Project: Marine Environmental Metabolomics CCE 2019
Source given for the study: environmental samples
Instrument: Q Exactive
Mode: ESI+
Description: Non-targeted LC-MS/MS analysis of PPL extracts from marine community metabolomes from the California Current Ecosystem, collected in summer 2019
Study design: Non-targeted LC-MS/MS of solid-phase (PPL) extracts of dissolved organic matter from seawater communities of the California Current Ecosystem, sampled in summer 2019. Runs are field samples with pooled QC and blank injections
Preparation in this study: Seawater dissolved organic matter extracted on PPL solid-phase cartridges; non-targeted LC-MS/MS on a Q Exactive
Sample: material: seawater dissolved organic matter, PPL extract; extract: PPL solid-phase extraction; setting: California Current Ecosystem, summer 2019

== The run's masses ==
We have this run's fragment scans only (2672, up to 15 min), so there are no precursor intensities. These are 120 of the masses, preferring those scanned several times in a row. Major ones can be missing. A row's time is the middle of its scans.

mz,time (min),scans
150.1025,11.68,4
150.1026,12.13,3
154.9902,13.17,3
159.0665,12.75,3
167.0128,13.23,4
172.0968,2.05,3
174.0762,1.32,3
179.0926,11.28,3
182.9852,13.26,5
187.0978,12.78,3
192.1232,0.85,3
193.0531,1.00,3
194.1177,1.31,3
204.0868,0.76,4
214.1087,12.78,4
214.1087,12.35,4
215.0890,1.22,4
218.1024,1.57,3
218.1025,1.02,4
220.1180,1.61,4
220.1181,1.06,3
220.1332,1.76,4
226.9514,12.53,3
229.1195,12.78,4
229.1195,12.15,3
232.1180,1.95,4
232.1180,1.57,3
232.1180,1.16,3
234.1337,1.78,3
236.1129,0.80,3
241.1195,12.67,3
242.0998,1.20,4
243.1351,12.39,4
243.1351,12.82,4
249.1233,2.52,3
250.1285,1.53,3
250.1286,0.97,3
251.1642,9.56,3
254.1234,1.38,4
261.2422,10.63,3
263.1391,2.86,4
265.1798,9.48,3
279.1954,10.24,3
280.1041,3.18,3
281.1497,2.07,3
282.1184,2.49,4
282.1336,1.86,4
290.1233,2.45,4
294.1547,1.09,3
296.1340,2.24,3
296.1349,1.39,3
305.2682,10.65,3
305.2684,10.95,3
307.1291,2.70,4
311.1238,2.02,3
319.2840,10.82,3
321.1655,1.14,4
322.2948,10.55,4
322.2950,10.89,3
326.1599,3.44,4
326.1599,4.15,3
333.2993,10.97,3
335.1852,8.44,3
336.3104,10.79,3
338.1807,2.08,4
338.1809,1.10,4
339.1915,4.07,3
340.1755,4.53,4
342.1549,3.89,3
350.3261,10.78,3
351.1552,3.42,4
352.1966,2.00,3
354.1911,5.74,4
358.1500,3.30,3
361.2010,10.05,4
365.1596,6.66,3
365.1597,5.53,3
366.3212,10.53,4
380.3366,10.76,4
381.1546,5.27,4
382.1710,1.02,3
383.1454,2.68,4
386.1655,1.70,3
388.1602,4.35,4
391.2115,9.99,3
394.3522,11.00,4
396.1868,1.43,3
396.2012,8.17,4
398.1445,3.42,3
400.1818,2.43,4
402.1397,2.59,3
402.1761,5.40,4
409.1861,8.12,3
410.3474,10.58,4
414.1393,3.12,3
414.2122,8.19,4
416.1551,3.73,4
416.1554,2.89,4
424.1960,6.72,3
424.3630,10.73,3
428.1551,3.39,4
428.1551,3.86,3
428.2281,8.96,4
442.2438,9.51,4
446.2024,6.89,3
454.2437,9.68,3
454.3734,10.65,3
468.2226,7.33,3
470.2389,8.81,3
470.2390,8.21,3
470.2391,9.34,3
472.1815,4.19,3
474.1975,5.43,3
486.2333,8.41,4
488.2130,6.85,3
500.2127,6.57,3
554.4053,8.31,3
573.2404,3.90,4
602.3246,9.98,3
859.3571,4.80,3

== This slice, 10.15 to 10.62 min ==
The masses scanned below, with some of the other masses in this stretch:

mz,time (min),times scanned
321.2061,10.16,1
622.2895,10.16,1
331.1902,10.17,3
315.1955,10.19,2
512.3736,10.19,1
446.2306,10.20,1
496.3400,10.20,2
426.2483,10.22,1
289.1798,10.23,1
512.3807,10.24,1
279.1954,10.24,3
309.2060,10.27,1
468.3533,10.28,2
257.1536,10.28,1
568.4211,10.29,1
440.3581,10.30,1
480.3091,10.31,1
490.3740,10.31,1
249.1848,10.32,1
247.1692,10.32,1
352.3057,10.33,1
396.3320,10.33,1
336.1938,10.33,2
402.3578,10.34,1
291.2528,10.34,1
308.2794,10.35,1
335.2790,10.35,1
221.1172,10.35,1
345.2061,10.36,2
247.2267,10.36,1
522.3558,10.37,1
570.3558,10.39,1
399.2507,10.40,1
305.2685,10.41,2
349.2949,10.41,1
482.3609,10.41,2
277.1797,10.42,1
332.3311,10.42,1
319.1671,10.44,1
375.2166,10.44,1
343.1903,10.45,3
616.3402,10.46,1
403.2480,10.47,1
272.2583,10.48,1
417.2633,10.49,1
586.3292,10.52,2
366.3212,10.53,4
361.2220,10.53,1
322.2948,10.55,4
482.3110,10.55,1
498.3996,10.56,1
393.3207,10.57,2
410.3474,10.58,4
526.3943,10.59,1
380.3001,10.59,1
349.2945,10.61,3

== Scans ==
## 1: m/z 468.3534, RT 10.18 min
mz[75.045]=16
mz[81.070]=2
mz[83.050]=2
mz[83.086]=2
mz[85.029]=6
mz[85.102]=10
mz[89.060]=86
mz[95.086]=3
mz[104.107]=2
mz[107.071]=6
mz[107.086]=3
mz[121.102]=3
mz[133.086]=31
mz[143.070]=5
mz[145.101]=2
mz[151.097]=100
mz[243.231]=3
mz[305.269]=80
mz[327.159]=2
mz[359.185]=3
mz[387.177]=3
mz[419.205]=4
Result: C23H50NO8+; most likely C23H46O8 as [M+NH4]+. No structure assigned.
Annotated peaks:
- 75.045 C3H7O2+
- 85.029 C4H5O2+
- 85.102 C6H13+
- 89.060 C4H9O2+
- 107.071 C4H11O3+
- 133.086 C6H13O3+
- 143.070 C7H11O3+
- 151.097 C6H15O4+
- 305.269 C17H37O4+

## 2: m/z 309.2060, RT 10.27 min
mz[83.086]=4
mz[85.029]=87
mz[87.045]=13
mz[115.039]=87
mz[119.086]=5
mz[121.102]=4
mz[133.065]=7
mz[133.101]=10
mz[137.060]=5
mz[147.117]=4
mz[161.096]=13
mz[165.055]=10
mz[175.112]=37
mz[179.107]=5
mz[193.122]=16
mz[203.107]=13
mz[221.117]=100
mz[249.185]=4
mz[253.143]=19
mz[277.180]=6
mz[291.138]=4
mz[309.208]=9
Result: C18H29O4+; most likely C18H28O4 as [M+H]+. No structure assigned.
Annotated peaks:
- 85.029 C4H5O2+
- 87.045 C4H7O2+
- 115.039 C5H7O3+
- 119.086 C9H11+
- 133.065 C9H9O+
- 133.101 C10H13+
- 137.060 C8H9O2+
- 147.117 C11H15+
- 161.096 C11H13O+
- 165.055 C9H9O3+
- 175.112 C12H15O+
- 179.107 C11H15O2+
- 193.122 C12H17O2+
- 221.117 C13H17O3+
- 249.185 C16H25O2+
- 253.143 C14H21O4+
- 277.180 C17H25O3+
- 309.208 C18H29O4+ (precursor)

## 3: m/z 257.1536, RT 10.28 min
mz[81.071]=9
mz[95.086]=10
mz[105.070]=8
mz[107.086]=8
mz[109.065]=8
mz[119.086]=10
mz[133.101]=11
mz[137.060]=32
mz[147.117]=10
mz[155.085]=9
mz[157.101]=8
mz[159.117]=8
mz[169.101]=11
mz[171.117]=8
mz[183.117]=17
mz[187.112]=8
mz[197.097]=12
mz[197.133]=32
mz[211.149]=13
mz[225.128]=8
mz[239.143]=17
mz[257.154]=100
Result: Composition C17H21O2+; not identified further.
Annotated peaks:
- 81.071 C6H9+
- 95.086 C7H11+
- 105.070 C8H9+
- 107.086 C8H11+
- 109.065 C7H9O+
- 119.086 C9H11+
- 133.101 C10H13+
- 137.060 C8H9O2+
- 147.117 C11H15+
- 155.085 C12H11+
- 157.101 C12H13+
- 159.117 C12H15+
- 169.101 C13H13+
- 171.117 C13H15+
- 183.117 C14H15+
- 187.112 C13H15O+
- 197.097 C14H13O+
- 197.133 C15H17+
- 211.149 C16H19+
- 225.128 C16H17O+
- 239.143 C17H19O+
- 257.154 C17H21O2+ (precursor)

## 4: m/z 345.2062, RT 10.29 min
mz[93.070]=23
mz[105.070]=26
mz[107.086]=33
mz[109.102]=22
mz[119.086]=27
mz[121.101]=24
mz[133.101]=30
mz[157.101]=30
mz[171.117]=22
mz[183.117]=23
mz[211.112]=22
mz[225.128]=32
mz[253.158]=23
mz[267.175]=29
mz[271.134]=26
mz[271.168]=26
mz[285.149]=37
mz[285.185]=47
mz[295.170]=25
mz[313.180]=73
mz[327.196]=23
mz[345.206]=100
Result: Composition C21H29O4+; not identified further.
Annotated peaks:
- 93.070 C7H9+
- 105.070 C8H9+
- 107.086 C8H11+
- 109.102 C8H13+
- 119.086 C9H11+
- 121.101 C9H13+
- 133.101 C10H13+
- 157.101 C12H13+
- 171.117 C13H15+
- 183.117 C14H15+
- 211.112 C15H15O+
- 225.128 C16H17O+
- 253.158 C18H21O+
- 267.175 C19H23O+
- 271.134 C17H19O3+
- 285.149 C18H21O3+
- 285.185 C19H25O2+
- 295.170 C20H23O2+
- 313.180 C20H25O3+
- 327.196 C21H27O3+
- 345.206 C21H29O4+ (precursor)

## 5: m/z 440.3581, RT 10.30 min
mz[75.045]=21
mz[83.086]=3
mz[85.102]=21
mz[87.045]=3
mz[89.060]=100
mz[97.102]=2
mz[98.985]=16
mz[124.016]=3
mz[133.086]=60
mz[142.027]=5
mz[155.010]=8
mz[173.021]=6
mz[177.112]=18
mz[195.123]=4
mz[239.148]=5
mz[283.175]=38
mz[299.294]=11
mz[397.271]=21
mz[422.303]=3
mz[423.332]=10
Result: C22H50NO7+; most likely C22H46O7 as [M+NH4]+. No structure assigned.
Annotated peaks:
- 75.045 C3H7O2+
- 85.102 C6H13+
- 89.060 C4H9O2+
- 133.086 C6H13O3+
- 177.112 C8H17O4+
- 195.123 C8H19O5+
- 283.175 C12H27O7+
- 299.294 C19H39O2+
- 423.332 C22H47O7+
Possible structures for C22H46O7 [M+NH4]+ (probability):
- CCCCCCCCCCOCCOCCOCCOCCOCCOCCO (0.45)
- CC(C)CCCCCCCOCCOCCOCCOCCOCCOCCO (0.06)
- not listed (0.49)

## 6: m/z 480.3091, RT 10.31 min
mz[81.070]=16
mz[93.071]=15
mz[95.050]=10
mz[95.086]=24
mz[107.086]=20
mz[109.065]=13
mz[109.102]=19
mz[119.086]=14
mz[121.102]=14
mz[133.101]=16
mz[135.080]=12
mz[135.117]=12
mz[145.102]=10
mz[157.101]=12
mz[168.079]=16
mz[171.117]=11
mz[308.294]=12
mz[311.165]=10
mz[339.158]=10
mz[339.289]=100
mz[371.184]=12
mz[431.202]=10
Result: [M+H]+ of LPE 18:1, C23H46NO7P (rule-based lipid annotation).
Annotated peaks:
- 81.070 C6H9+
- 93.071 C7H9+
- 95.050 C6H7O+
- 95.086 C7H11+
- 107.086 C8H11+
- 109.065 C7H9O+
- 109.102 C8H13+
- 119.086 C9H11+
- 121.102 C9H13+
- 133.101 C10H13+
- 135.080 C9H11O+
- 135.117 C10H15+
- 145.102 C11H13+
- 157.101 C12H13+
- 168.079 C5H15NO3P+
- 171.117 C13H15+
- 339.158 C14H28O7P+
- 339.289 C21H39O3+

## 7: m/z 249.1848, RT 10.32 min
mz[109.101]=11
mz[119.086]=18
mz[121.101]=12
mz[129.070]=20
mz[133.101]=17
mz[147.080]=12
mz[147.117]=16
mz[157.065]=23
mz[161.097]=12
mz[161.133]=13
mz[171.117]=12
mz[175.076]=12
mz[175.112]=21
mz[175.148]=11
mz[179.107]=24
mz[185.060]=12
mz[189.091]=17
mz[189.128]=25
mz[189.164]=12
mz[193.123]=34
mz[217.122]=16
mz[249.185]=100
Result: Composition C16H25O2+; not identified further.
Annotated peaks:
- 109.101 C8H13+
- 119.086 C9H11+
- 121.101 C9H13+
- 129.070 C10H9+
- 133.101 C10H13+
- 147.080 C10H11O+
- 147.117 C11H15+
- 161.097 C11H13O+
- 161.133 C12H17+
- 171.117 C13H15+
- 175.112 C12H15O+
- 175.148 C13H19+
- 179.107 C11H15O2+
- 189.128 C13H17O+
- 189.164 C14H21+
- 193.123 C12H17O2+
- 249.185 C16H25O2+ (precursor)

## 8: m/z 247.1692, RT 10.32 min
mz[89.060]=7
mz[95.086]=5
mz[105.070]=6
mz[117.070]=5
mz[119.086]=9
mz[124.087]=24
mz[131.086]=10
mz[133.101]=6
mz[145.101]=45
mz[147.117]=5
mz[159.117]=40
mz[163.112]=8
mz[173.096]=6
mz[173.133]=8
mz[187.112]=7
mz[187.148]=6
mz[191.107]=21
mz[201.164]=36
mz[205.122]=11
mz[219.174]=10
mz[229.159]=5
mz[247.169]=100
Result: Composition C16H23O2+; not identified further.
Annotated peaks:
- 95.086 C7H11+
- 105.070 C8H9+
- 117.070 C9H9+
- 119.086 C9H11+
- 131.086 C10H11+
- 133.101 C10H13+
- 145.101 C11H13+
- 147.117 C11H15+
- 159.117 C12H15+
- 163.112 C11H15O+
- 173.096 C12H13O+
- 173.133 C13H17+
- 187.112 C13H15O+
- 187.148 C14H19+
- 191.107 C12H15O2+
- 201.164 C15H21+
- 205.122 C13H17O2+
- 219.174 C15H23O+
- 229.159 C16H21O+
- 247.169 C16H23O2+ (precursor)

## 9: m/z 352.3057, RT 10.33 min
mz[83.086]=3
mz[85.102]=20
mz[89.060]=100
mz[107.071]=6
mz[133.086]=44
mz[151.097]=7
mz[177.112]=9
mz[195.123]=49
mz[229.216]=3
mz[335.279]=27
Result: C18H42NO5+; most likely C18H38O5 as [M+NH4]+. No structure assigned.
Annotated peaks:
- 85.102 C6H13+
- 107.071 C4H11O3+
- 151.097 C6H15O4+
- 195.123 C8H19O5+
- 335.279 C18H39O5+
Possible structures for C18H38O5 [M+NH4]+ (probability):
- 2-[2-[2-(2-decoxyethoxy)ethoxy]ethoxy]ethanol, CCCCCCCCCCOCCOCCOCCOCCO (0.37)
- 2-[2-[2-[2-(8-methylnonoxy)ethoxy]ethoxy]ethoxy]ethanol, CC(C)CCCCCCCOCCOCCOCCOCCO (0.05)
- not listed (0.58)

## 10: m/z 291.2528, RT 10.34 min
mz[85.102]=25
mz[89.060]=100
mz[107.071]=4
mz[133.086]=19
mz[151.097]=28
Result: Composition C16H35O4+; not identified further. Likely class: Organooxygen compounds.
Annotated peaks:
- 85.102 C6H13+
- 107.071 C4H11O3+
- 151.097 C6H15O4+

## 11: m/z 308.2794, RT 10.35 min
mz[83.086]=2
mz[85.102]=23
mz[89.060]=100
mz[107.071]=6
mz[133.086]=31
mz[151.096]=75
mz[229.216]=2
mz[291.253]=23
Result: Tentatively 2-[2-(2-decoxyethoxy)ethoxy]ethanol, CCCCCCCCCCOCCOCCOCCO or a related isomer (C16H34O4, [M+NH4]+).
Annotated peaks:
- 85.102 C6H13+
- 107.071 C4H11O3+
- 151.096 C6H15O4+
- 291.253 C16H35O4+

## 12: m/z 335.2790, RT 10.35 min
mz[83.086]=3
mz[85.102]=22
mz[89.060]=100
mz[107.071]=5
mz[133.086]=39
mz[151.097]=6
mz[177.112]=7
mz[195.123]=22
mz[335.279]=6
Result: Comes out with scan 9, and together they fit one molecule, C18H38O5, as [M+NH4]+ there and [M+H]+ here. That would make the ion C18H39O5+.
Annotated peaks:
- 85.102 C6H13+
- 107.071 C4H11O3+
- 151.097 C6H15O4+
- 195.123 C8H19O5+
- 335.279 C18H39O5+ (precursor)

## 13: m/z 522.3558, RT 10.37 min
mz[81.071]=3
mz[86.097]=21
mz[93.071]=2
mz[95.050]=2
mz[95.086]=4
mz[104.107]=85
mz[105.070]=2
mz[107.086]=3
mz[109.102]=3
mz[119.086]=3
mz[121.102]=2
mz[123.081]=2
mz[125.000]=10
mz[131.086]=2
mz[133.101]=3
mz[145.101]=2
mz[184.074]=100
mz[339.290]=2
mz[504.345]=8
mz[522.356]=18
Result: lysophosphatidylcholine; LPC 18:1; C26H52NO7P; [M+H]+. Double-bond position and branching are not determined.
Annotated peaks:
- 86.097 C5H12N+
- 95.086 C7H11+
- 104.107 C5H14NO+
- 125.000 C2H6O4P+
- 184.074 C5H15NO4P+
- 504.345 C26H51NO6P+
- 522.356 C26H53NO7P+ (precursor)

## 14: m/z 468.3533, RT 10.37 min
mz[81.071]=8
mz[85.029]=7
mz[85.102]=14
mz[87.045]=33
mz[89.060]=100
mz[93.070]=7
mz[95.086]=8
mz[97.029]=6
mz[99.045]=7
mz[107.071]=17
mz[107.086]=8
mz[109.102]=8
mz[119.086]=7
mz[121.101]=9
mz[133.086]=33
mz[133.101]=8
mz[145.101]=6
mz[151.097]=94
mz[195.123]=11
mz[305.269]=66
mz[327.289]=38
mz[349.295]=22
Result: C23H50NO8+; most likely C23H46O8 as [M+NH4]+. No structure assigned.
Annotated peaks:
- 81.071 C6H9+
- 85.029 C4H5O2+
- 85.102 C6H13+
- 87.045 C4H7O2+
- 89.060 C4H9O2+
- 93.070 C7H9+
- 95.086 C7H11+
- 97.029 C5H5O2+
- 99.045 C5H7O2+
- 107.071 C4H11O3+
- 107.086 C8H11+
- 109.102 C8H13+
- 119.086 C9H11+
- 121.101 C9H13+
- 133.086 C6H13O3+
- 133.101 C10H13+
- 145.101 C11H13+
- 151.097 C6H15O4+
- 195.123 C8H19O5+
- 305.269 C17H37O4+
- 327.289 C20H39O3+
- 349.295 C19H41O5+

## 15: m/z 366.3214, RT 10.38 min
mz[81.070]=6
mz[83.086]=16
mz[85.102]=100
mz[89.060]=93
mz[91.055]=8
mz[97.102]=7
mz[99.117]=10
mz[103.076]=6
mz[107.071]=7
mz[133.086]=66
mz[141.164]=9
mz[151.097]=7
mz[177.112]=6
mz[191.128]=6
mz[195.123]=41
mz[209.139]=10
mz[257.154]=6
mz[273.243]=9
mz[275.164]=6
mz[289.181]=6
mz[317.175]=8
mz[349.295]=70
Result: C19H44NO5+; most likely C19H40O5 as [M+NH4]+. No structure assigned.
Annotated peaks:
- 81.070 C6H9+
- 83.086 C6H11+
- 85.102 C6H13+
- 91.055 C7H7+
- 97.102 C7H13+
- 99.117 C7H15+
- 103.076 C5H11O2+
- 107.071 C4H11O3+
- 141.164 C10H21+
- 151.097 C6H15O4+
- 191.128 C9H19O4+
- 195.123 C8H19O5+
- 209.139 C9H21O5+
- 273.243 C16H33O3+
- 349.295 C19H41O5+
Possible structures for C19H40O5 [M+NH4]+ (probability):
- 2-[2-[2-(2-undecoxyethoxy)ethoxy]ethoxy]ethanol, CCCCCCCCCCCOCCOCCOCCOCCO (0.49)
- not listed (0.51)

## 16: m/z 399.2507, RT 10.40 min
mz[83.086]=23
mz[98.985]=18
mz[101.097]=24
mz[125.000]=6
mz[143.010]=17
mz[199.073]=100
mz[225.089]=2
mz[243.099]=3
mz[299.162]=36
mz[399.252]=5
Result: [M+H]+, C18H39O7P, CCCCOCCOP(=O)(OCCOCCCC)OCCOCCCC, Tri(butoxyethyl)phosphate [level 2].
Annotated peaks:
- 83.086 C6H11+
- 98.985 H4O4P+
- 101.097 C6H13O+ from *CCOCCCC
- 125.000 C2H6O4P+
- 143.010 C2H8O5P+
- 199.073 C6H16O5P+
- 225.089 C8H18O5P+
- 243.099 C8H20O6P+
- 299.162 C12H28O6P+ from *OP(=O)(OCCOCCCC)OCCOCCCC
- 399.252 C18H40O7P+ (precursor)

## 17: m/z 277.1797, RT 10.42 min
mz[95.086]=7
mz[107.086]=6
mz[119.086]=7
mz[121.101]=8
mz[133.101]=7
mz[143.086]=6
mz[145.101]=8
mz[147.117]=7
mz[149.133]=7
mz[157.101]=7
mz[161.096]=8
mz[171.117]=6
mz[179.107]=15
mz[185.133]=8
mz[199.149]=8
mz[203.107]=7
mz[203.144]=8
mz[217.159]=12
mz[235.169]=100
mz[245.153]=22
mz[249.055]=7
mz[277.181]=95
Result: Composition C17H25O3+; not identified further.
Annotated peaks:
- 95.086 C7H11+
- 107.086 C8H11+
- 119.086 C9H11+
- 121.101 C9H13+
- 133.101 C10H13+
- 143.086 C11H11+
- 145.101 C11H13+
- 147.117 C11H15+
- 149.133 C11H17+
- 157.101 C12H13+
- 161.096 C11H13O+
- 171.117 C13H15+
- 179.107 C11H15O2+
- 185.133 C14H17+
- 199.149 C15H19+
- 203.107 C13H15O2+
- 203.144 C14H19O+
- 217.159 C15H21O+
- 235.169 C15H23O2+
- 245.153 C16H21O2+
- 277.181 C17H25O3+ (precursor)

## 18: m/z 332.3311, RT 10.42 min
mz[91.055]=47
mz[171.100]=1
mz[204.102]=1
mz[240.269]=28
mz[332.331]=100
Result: Composition C23H42N+; not identified further.
Annotated peaks:
- 91.055 C7H7+
- 240.269 C16H34N+
- 332.331 C23H42N+ (precursor)

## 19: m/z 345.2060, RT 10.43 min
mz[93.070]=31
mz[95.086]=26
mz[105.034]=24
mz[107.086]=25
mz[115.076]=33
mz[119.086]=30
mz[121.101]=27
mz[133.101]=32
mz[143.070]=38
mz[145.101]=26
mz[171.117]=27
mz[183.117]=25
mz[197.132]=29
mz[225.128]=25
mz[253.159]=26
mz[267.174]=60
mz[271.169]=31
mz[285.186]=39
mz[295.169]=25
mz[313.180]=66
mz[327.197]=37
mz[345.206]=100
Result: Composition C21H29O4+; not identified further.
Annotated peaks:
- 93.070 C7H9+
- 95.086 C7H11+
- 105.034 C7H5O+
- 107.086 C8H11+
- 115.076 C6H11O2+
- 119.086 C9H11+
- 121.101 C9H13+
- 133.101 C10H13+
- 143.070 C7H11O3+
- 145.101 C11H13+
- 171.117 C13H15+
- 183.117 C14H15+
- 197.132 C15H17+
- 225.128 C16H17O+
- 253.159 C18H21O+
- 267.174 C19H23O+
- 271.169 C18H23O2+
- 285.186 C19H25O2+
- 295.169 C20H23O2+
- 313.180 C20H25O3+
- 327.197 C21H27O3+
- 345.206 C21H29O4+ (precursor)

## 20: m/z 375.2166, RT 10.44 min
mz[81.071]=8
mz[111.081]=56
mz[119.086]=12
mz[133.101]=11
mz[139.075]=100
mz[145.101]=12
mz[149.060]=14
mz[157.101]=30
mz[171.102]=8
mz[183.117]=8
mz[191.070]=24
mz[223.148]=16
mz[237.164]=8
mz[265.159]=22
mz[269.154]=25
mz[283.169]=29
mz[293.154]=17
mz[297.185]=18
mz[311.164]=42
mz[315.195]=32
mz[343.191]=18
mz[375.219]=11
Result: Composition C22H31O5+; not identified further.
Annotated peaks:
- 81.071 C6H9+
- 111.081 C7H11O+
- 119.086 C9H11+
- 133.101 C10H13+
- 139.075 C8H11O2+
- 145.101 C11H13+
- 149.060 C9H9O2+
- 157.101 C12H13+
- 171.102 C9H15O3+
- 183.117 C14H15+
- 191.070 C11H11O3+
- 223.148 C17H19+
- 237.164 C18H21+
- 265.159 C19H21O+
- 269.154 C18H21O2+
- 283.169 C19H23O2+
- 293.154 C20H21O2+
- 297.185 C20H25O2+
- 311.164 C20H23O3+
- 315.195 C20H27O3+
- 343.191 C21H27O4+
- 375.219 C22H31O5+ (precursor)

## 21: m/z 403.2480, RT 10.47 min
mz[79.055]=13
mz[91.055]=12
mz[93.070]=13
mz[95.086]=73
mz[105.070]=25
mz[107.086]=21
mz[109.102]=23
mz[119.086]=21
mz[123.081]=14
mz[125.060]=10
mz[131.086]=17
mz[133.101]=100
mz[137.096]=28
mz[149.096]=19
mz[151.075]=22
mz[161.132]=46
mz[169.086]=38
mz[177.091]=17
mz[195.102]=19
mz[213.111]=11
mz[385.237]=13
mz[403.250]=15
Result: Composition C24H35O5+; not identified further.
Annotated peaks:
- 79.055 C6H7+
- 91.055 C7H7+
- 93.070 C7H9+
- 95.086 C7H11+
- 105.070 C8H9+
- 107.086 C8H11+
- 109.102 C8H13+
- 119.086 C9H11+
- 123.081 C8H11O+
- 125.060 C7H9O2+
- 131.086 C10H11+
- 133.101 C10H13+
- 137.096 C9H13O+
- 149.096 C10H13O+
- 151.075 C9H11O2+
- 161.132 C12H17+
- 169.086 C9H13O3+
- 177.091 C11H13O2+
- 195.102 C11H15O3+
- 385.237 C24H33O4+
- 403.250 C24H35O5+ (precursor)

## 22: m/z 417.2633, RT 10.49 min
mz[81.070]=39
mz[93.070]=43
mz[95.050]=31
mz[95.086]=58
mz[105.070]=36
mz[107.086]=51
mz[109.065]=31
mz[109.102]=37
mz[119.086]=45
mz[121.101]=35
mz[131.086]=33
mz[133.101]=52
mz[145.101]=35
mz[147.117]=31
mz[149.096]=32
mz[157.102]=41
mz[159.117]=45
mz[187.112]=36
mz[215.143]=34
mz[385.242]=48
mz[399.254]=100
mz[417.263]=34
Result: Composition C25H37O5+; not identified further.
Annotated peaks:
- 81.070 C6H9+
- 93.070 C7H9+
- 95.050 C6H7O+
- 95.086 C7H11+
- 105.070 C8H9+
- 107.086 C8H11+
- 109.065 C7H9O+
- 109.102 C8H13+
- 119.086 C9H11+
- 121.101 C9H13+
- 131.086 C10H11+
- 133.101 C10H13+
- 145.101 C11H13+
- 147.117 C11H15+
- 149.096 C10H13O+
- 157.102 C12H13+
- 159.117 C12H15+
- 187.112 C13H15O+
- 215.143 C15H19O+
- 399.254 C25H35O4+
- 417.263 C25H37O5+ (precursor)

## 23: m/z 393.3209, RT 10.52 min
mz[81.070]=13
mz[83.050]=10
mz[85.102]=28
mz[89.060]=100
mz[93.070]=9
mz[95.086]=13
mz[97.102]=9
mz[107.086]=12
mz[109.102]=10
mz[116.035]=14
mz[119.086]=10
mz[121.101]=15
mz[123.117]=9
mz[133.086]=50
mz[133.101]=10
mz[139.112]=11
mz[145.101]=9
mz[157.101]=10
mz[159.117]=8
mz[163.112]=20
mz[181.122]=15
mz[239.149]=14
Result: C21H45O6+; most likely C21H44O6 as [M+H]+. No structure assigned. Likely class: Organooxygen compounds.
Annotated peaks:
- 81.070 C6H9+
- 83.050 C5H7O+
- 85.102 C6H13+
- 93.070 C7H9+
- 95.086 C7H11+
- 97.102 C7H13+
- 107.086 C8H11+
- 109.102 C8H13+
- 119.086 C9H11+
- 121.101 C9H13+
- 123.117 C9H15+
- 133.101 C10H13+
- 139.112 C9H15O+
- 145.101 C11H13+
- 157.101 C12H13+
- 159.117 C12H15+
- 163.112 C11H15O+
- 181.122 C11H17O2+
- 239.149 C10H23O6+
Possible structures for C21H44O6 [M+H]+ (probability):
- 2-[2-[2-[2-(2-undecoxyethoxy)ethoxy]ethoxy]ethoxy]ethanol, CCCCCCCCCCCOCCOCCOCCOCCOCCO (0.11)
- not listed (0.89)

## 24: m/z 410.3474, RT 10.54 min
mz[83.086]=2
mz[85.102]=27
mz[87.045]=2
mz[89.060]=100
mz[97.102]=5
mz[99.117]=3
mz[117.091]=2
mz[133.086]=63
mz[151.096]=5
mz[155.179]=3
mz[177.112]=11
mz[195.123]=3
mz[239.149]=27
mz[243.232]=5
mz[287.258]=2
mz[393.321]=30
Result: Appears at about the same time as scan 23, and the two masses fit one molecule, C21H44O6, as [M+H]+ there and [M+NH4]+ here. Tentatively 2-[2-[2-[2-(2-undecoxyethoxy)ethoxy]ethoxy]ethoxy]ethanol, CCCCCCCCCCCOCCOCCOCCOCCOCCO or a related isomer (C21H44O6, [M+NH4]+). Likely class: Organooxygen compounds.
Annotated peaks:
- 85.102 C6H13+
- 97.102 C7H13+
- 151.096 C6H15O4+
- 239.149 C10H23O6+
- 393.321 C21H45O6+

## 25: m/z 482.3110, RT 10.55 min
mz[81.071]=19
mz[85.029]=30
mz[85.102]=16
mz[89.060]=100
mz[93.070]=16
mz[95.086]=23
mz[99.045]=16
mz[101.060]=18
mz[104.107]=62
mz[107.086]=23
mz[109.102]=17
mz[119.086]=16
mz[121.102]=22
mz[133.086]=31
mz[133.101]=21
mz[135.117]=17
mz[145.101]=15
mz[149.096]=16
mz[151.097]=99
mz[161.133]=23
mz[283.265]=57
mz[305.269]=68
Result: Best ion formula, uncertain: C26H44NO7+.
Annotated peaks:
- 81.071 C6H9+
- 85.029 C4H5O2+
- 85.102 C6H13+
- 93.070 C7H9+
- 95.086 C7H11+
- 99.045 C5H7O2+
- 101.060 C5H9O2+
- 104.107 C5H14NO+
- 107.086 C8H11+
- 109.102 C8H13+
- 119.086 C9H11+
- 121.102 C9H13+
- 133.101 C10H13+
- 135.117 C10H15+
- 145.101 C11H13+
- 149.096 C10H13O+
- 151.097 C6H15O4+
- 161.133 C12H17+
- 283.265 C18H35O2+
- 305.269 C17H37O4+

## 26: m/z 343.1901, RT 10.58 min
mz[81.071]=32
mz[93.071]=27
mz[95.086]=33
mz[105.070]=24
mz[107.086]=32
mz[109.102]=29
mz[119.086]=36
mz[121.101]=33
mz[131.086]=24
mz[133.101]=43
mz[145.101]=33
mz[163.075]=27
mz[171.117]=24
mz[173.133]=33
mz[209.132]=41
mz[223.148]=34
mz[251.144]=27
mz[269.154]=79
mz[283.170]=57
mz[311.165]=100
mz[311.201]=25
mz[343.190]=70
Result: Composition C21H27O4+; not identified further.
Annotated peaks:
- 81.071 C6H9+
- 93.071 C7H9+
- 95.086 C7H11+
- 105.070 C8H9+
- 107.086 C8H11+
- 109.102 C8H13+
- 119.086 C9H11+
- 121.101 C9H13+
- 131.086 C10H11+
- 133.101 C10H13+
- 145.101 C11H13+
- 163.075 C10H11O2+
- 171.117 C13H15+
- 173.133 C13H17+
- 209.132 C16H17+
- 223.148 C17H19+
- 251.144 C18H19O+
- 269.154 C18H21O2+
- 283.170 C19H23O2+
- 311.165 C20H23O3+
- 343.190 C21H27O4+ (precursor)

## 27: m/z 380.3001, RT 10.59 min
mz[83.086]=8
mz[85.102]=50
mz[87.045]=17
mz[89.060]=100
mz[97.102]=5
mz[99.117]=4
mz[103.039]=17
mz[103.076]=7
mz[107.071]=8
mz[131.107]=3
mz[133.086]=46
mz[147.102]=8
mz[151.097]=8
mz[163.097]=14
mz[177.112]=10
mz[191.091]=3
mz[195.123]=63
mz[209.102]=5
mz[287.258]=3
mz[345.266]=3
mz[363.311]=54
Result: C19H42NO6+; most likely C19H38O6 as [M+NH4]+. No structure assigned. Likely class: Carboxylic acids and derivatives.
Annotated peaks:
- 83.086 C6H11+
- 85.102 C6H13+
- 87.045 C4H7O2+
- 89.060 C4H9O2+
- 97.102 C7H13+
- 99.117 C7H15+
- 103.039 C4H7O3+
- 103.076 C5H11O2+
- 107.071 C4H11O3+
- 133.086 C6H13O3+
- 147.102 C7H15O3+
- 151.097 C6H15O4+
- 163.097 C7H15O4+
- 177.112 C8H17O4+
- 195.123 C8H19O5+
- 209.102 C8H17O6+
Possible structures for C19H38O6 [M+NH4]+ (probability):
- 2-[2-[2-(2-undecoxyethoxy)ethoxy]ethoxy]acetic acid, CCCCCCCCCCCOCCOCCOCCOCC(=O)O (0.11)
- not listed (0.89)

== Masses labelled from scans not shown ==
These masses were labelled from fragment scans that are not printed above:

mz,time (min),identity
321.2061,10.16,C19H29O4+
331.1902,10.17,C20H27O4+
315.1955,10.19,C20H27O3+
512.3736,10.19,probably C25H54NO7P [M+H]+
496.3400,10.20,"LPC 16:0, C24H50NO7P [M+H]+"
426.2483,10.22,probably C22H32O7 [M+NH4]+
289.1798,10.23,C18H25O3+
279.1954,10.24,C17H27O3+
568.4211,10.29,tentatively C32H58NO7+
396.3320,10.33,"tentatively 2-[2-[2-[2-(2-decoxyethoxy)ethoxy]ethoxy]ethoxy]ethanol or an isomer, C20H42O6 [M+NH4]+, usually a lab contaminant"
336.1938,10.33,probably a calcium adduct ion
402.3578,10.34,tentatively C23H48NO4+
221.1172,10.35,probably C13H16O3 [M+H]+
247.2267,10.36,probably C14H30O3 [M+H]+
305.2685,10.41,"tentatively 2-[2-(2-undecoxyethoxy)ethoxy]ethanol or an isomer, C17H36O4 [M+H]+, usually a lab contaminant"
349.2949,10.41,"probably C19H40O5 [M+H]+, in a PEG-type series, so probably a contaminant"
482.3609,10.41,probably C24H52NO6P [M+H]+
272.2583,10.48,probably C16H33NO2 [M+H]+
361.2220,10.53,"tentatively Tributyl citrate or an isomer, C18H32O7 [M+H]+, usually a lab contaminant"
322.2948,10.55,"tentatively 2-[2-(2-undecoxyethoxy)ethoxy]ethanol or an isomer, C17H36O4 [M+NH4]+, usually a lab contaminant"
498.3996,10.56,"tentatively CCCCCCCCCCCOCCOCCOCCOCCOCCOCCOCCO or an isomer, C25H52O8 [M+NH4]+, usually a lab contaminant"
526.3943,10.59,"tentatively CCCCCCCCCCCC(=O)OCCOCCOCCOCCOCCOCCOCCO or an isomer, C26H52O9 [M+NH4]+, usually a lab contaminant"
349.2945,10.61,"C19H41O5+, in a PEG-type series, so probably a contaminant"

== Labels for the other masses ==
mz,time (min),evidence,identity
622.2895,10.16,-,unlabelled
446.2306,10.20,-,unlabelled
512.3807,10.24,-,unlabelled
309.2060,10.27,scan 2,probably C18H28O4 [M+H]+
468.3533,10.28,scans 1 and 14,probably C23H46O8 [M+NH4]+
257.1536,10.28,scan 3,C17H21O2+
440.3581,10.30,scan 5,probably C22H46O7 [M+NH4]+
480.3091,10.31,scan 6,"LPE 18:1, C23H46NO7P [M+H]+"
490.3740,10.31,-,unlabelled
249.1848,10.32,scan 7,C16H25O2+
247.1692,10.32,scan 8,C16H23O2+
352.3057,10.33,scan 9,probably C18H38O5 [M+NH4]+
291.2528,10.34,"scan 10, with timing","probably [M+H]+ of the molecule that gives 308.2794 (tentatively 2-[2-(2-decoxyethoxy)ethoxy]ethanol or an isomer), usually a lab contaminant"
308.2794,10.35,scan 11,"tentatively 2-[2-(2-decoxyethoxy)ethoxy]ethanol or an isomer, C16H34O4 [M+NH4]+, usually a lab contaminant"
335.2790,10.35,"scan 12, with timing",probably [M+H]+ of the molecule that gives 352.3057 (C18H38O5)
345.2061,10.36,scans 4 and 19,C21H29O4+
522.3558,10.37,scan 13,"LPC 18:1, C26H52NO7P [M+H]+"
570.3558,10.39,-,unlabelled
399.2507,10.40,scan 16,"putatively Tri(butoxyethyl)phosphate, C18H39O7P [M+H]+, usually a lab contaminant"
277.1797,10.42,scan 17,C17H25O3+
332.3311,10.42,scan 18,C23H42N+
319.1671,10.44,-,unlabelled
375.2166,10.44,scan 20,C22H31O5+
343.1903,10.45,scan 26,C21H27O4+
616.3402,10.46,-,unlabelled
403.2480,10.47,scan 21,C24H35O5+
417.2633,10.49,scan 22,C25H37O5+
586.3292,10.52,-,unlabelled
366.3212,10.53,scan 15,"probably C19H40O5 [M+NH4]+, in a PEG-type series, so probably a contaminant"
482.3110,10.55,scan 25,tentatively C26H44NO7+
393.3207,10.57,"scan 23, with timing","probably [M+H]+ of the molecule that gives 410.3474 (C21H44O6), usually a lab contaminant"
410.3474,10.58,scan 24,"tentatively 2-[2-[2-[2-(2-undecoxyethoxy)ethoxy]ethoxy]ethoxy]ethanol or an isomer, C21H44O6 [M+NH4]+, usually a lab contaminant"
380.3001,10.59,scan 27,probably C19H38O6 [M+NH4]+

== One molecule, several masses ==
- At 10.33 min, 2 masses probably come from one molecule, C18H38O5: 352.3057 [M+NH4]+ and 335.2790 [M+H]+.
- At 10.35 min, 2 masses probably come from one molecule, tentatively 2-[2-(2-decoxyethoxy)ethoxy]ethanol or an isomer (C16H34O4), usually a lab contaminant: 308.2794 [M+NH4]+ and 291.2528 [M+H]+.
- At 10.58 min, 2 masses probably come from one molecule, tentatively 2-[2-[2-[2-(2-undecoxyethoxy)ethoxy]ethoxy]ethoxy]ethanol or an isomer (C21H44O6), usually a lab contaminant: 410.3474 [M+NH4]+ and 393.3207 [M+H]+.